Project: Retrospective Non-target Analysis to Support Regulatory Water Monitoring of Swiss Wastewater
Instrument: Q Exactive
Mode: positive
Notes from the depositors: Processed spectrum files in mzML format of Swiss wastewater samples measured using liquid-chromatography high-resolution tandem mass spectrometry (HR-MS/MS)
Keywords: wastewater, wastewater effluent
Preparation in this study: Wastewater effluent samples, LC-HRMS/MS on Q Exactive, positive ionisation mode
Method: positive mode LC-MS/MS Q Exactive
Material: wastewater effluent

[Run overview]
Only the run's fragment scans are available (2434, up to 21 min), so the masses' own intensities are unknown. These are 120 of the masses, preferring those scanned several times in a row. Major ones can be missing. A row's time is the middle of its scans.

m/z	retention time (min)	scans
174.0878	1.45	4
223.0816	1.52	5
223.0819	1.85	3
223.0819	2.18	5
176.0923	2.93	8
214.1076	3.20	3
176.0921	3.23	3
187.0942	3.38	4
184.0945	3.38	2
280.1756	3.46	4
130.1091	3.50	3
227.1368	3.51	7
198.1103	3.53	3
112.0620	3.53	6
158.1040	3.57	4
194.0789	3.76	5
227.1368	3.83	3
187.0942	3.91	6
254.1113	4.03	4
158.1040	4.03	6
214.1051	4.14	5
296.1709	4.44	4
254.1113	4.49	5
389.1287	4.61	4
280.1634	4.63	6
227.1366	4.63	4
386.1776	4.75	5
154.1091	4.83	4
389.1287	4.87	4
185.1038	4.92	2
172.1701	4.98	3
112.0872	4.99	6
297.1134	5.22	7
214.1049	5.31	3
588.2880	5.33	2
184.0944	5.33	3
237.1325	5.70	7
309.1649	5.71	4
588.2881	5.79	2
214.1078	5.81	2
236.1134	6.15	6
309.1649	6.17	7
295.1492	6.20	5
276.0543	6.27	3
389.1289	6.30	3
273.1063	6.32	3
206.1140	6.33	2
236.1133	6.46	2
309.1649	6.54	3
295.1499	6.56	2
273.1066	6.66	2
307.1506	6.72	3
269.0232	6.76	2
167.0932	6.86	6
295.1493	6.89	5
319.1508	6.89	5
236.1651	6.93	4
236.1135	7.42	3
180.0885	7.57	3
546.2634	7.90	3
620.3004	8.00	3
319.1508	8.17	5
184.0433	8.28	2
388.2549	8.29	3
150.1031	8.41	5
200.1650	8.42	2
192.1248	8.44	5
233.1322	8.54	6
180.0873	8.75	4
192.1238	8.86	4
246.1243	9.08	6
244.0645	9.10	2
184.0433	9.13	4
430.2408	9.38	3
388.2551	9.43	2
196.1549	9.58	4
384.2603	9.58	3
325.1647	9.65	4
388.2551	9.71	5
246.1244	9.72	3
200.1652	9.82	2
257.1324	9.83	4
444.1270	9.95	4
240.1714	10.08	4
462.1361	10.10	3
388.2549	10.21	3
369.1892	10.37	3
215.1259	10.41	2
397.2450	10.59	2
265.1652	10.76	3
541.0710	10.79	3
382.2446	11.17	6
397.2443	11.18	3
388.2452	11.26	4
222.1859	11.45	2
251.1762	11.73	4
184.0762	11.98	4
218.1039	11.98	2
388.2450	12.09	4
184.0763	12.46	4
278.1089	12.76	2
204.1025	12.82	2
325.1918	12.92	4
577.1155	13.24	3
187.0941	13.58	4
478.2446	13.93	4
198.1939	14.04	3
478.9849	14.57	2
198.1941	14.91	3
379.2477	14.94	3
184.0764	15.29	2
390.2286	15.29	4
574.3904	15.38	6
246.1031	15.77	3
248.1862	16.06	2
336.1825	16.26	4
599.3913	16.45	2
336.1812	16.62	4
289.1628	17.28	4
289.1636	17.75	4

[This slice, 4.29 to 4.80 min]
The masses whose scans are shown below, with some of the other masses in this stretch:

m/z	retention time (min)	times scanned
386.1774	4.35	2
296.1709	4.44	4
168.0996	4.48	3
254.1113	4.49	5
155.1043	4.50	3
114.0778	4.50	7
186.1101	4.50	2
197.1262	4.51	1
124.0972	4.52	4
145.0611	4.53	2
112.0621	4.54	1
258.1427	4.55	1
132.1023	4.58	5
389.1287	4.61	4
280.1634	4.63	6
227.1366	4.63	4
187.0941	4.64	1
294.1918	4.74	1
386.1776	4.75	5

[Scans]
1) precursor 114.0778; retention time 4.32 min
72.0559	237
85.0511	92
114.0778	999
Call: C3H8N5+; most likely C3H7N5 as [M+H]+. No structure assigned.

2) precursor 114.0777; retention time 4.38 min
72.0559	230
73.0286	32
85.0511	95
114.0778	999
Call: C3H8N5+; most likely C3H7N5 as [M+H]+. No structure assigned.
Candidates for C3H7N5 [M+H]+, with the chance of each:
0.25 1,4-dihydro-1,3,5-triazine-2,6-diamine, NC1=NCN=C(N)N1
0.75 something else

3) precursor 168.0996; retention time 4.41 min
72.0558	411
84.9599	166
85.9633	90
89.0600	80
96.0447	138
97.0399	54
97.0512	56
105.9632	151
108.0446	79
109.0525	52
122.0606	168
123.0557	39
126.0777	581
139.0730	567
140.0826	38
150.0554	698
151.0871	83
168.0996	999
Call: Ion formula probably C5H10N7+. The call may need more than this one scan.

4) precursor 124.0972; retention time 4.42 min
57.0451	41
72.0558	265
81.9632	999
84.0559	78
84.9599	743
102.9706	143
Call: Unknown.

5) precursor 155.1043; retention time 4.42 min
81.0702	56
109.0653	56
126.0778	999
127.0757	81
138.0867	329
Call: Fragments with one fitting formula: 109.0653 C7H9O+, 81.0702 C6H9+.

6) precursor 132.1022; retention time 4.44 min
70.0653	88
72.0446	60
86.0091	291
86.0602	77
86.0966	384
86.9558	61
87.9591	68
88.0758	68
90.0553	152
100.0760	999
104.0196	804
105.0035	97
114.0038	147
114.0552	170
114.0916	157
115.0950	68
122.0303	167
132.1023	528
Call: C6H14NO2+; most likely C6H13NO2 as [M+H]+. No structure assigned.
Fragment ions:
132.1023: C6H14NO2+ precursor
114.0916: C6H12NO+ loss of H2O
100.0760: C5H10NO+ loss of CH4O
90.0553: C3H8NO2+ loss of C3H6
88.0758: C4H10NO+ loss of C2H4O
86.0966: C5H12N+ loss of CH2O2
86.0602: C4H8NO+ loss of C2H6O
72.0446: C3H6NO+ loss of C3H8O
70.0653: C4H8N+ loss of C2H6O2

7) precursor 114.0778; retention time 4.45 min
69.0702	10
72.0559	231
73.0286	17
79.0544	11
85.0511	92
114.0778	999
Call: C3H8N5+; most likely C3H7N5 as [M+H]+. No structure assigned.
Candidates for C3H7N5 [M+H]+, with the chance of each:
0.25 1,4-dihydro-1,3,5-triazine-2,6-diamine, NC1=NCN=C(N)N1
0.75 something else

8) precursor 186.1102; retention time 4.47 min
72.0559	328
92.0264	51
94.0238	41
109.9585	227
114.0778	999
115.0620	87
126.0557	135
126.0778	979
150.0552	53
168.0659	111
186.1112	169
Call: Fragments with one fitting formula: 126.0557 C6H8NO2+.

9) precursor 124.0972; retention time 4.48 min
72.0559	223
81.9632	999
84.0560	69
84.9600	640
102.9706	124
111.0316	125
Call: Unknown.

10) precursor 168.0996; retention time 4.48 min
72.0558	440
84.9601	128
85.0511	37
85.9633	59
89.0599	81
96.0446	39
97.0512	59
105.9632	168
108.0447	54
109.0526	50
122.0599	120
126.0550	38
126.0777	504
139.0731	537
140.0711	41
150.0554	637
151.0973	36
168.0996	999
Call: Ion formula probably C5H10N7+. The call may need more than this one scan.

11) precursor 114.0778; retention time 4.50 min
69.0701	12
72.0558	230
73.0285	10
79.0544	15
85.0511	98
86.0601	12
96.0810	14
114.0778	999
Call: C3H8N5+; most likely C3H7N5 as [M+H]+. No structure assigned.
Candidates for C3H7N5 [M+H]+, with the chance of each:
0.25 1,4-dihydro-1,3,5-triazine-2,6-diamine, NC1=NCN=C(N)N1
0.75 something else

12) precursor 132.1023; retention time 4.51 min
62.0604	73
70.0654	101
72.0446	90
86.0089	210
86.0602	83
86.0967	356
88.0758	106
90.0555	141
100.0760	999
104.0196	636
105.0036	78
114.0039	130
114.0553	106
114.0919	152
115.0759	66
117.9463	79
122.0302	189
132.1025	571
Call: C6H14NO2+; most likely C6H13NO2 as [M+H]+. No structure assigned.
Fragment ions:
132.1025: C6H14NO2+ precursor
115.0759: C6H11O2+ loss of NH3
114.0919: C6H12NO+ loss of H2O
100.0760: C5H10NO+ loss of CH4O
90.0555: C3H8NO2+ loss of C3H6
88.0758: C4H10NO+ loss of C2H4O
86.0967: C5H12N+ loss of CH2O2
86.0602: C4H8NO+ loss of C2H6O
72.0446: C3H6NO+ loss of C3H8O
70.0654: C4H8N+ loss of C2H6O2
62.0604: C2H8NO+ loss of C4H6O

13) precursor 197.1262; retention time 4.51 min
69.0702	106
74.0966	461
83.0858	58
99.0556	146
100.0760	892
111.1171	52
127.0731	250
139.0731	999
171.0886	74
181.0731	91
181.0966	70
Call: Fragments with one fitting formula: 100.0760 C5H10NO+, 83.0858 C6H11+, 74.0966 C4H12N+, 69.0702 C5H9+.

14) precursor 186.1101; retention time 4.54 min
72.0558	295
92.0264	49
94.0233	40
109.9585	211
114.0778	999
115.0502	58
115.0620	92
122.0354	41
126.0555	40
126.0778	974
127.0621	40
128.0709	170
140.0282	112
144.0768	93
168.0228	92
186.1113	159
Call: Fragments with one fitting formula: 144.0768 C5H10N3O2+, 128.0709 C6H10NO2+, 115.0502 C4H7N2O2+.

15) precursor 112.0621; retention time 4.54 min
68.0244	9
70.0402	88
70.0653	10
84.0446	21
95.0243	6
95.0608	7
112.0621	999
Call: C3H6N5+; most likely C3H5N5 as [M+H]+. No structure assigned.
Candidates for C3H5N5 [M+H]+, with the chance of each:
0.29 1,3,5-Triazine-2,4-diamine, Nc1ncnc(N)n1
0.06 1H-1,2,4-Triazole-1-carboximidamide, N=C(N)n1cncn1
0.03 2-iminoimidazole-4,5-diamine, N=C1N=C(N)C(N)=N1
0.03 4-iminopyrazole-3,5-diamine, N=C1C(N)=NN=C1N
0.59 something else

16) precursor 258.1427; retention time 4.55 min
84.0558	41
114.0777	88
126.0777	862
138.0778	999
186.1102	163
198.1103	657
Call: Ion formula probably C7H16N9O2+.
Fragment ions:
138.0778: C5H8N5+ loss of C2H8N4O2
84.0558: C3H6N3+ loss of C4H10N6O2

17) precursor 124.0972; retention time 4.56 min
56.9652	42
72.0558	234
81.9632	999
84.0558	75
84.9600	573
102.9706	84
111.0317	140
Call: No confident match or formula.

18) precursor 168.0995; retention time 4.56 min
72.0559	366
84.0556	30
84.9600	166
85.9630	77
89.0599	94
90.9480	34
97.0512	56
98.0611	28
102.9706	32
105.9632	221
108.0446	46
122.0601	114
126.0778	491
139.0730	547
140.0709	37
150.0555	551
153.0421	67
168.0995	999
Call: Ion formula probably C5H10N7+. The call may need more than this one scan.
Fragment ions:
168.0995: C5H10N7+ precursor
84.0556: C3H6N3+ loss of C2H4N4

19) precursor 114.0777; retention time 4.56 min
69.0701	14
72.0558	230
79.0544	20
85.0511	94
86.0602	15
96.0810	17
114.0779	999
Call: C3H8N5+; most likely C3H7N5 as [M+H]+. No structure assigned.
Candidates for C3H7N5 [M+H]+, with the chance of each:
0.13 1,4-dihydro-1,3,5-triazine-2,6-diamine, NC1=NCN=C(N)N1
0.87 something else

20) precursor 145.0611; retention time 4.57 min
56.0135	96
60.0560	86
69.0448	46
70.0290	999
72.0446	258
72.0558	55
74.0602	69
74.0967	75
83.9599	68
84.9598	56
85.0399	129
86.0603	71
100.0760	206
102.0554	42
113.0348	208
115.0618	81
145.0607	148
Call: C5H9N2O3+; most likely C5H8N2O3 as [M+H]+. No structure assigned.
Fragment ions:
145.0607: C5H9N2O3+ precursor
113.0348: C4H5N2O2+ loss of CH4O
102.0554: C4H8NO2+ loss of HNCO
86.0603: C4H8NO+ loss of CHNO2
85.0399: C3H5N2O+ loss of C2H4O2
74.0602: C3H8NO+ loss of C2HNO2
72.0446: C3H6NO+ loss of C2H3NO2
70.0290: C3H4NO+ loss of C2H5NO2
69.0448: C3H5N2+ loss of C2H4O3
56.0135: C2H2NO+ loss of C3H7NO2

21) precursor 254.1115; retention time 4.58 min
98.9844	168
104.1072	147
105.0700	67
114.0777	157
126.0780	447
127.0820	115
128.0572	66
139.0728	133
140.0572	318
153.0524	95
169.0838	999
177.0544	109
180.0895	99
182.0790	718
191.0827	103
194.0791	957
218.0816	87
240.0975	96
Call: Fragments with one fitting formula: 104.1072 C5H14NO+.

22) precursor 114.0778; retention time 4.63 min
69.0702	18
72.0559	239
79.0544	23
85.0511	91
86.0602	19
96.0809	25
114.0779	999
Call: C3H8N5+; most likely C3H7N5 as [M+H]+. No structure assigned.
Candidates for C3H7N5 [M+H]+, with the chance of each:
0.13 1,4-dihydro-1,3,5-triazine-2,6-diamine, NC1=NCN=C(N)N1
0.87 something else

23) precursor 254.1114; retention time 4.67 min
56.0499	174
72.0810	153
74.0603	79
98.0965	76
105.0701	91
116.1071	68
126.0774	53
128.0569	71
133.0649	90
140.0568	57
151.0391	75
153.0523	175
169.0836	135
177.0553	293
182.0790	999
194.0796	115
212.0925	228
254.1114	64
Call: Fragments with one fitting formula: 116.1071 C6H14NO+, 98.0965 C6H12N+, 74.0603 C3H8NO+, 72.0810 C4H10N+, 56.0499 C3H6N+.

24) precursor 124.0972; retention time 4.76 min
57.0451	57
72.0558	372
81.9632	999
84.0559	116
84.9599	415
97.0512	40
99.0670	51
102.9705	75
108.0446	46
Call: No annotation.

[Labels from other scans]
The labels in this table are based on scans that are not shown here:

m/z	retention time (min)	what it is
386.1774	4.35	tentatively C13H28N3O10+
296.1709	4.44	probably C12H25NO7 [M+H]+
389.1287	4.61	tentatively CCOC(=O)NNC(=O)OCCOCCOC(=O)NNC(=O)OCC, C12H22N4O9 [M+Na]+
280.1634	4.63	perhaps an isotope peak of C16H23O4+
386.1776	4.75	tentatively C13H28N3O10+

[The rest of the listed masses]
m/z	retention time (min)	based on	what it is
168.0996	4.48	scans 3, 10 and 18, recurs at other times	tentatively C5H10N7+ (perhaps background, or a peak's tail)
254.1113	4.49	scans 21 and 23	unlabelled
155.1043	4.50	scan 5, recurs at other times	unlabelled (perhaps background, or a peak's tail)
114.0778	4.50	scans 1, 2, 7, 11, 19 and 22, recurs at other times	probably C3H7N5 [M+H]+ (perhaps background, or a peak's tail)
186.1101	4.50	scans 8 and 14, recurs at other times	unlabelled (perhaps background, or a peak's tail)
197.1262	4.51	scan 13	unlabelled
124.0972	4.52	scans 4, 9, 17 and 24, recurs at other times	unlabelled (perhaps background, or a peak's tail)
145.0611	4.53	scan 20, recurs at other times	probably C5H8N2O3 [M+H]+ (perhaps background, or a peak's tail)
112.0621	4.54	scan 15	probably C3H5N5 [M+H]+
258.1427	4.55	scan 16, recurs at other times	tentatively C7H16N9O2+ (perhaps background, or a peak's tail)
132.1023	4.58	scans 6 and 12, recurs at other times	probably C6H13NO2 [M+H]+ (perhaps background, or a peak's tail)
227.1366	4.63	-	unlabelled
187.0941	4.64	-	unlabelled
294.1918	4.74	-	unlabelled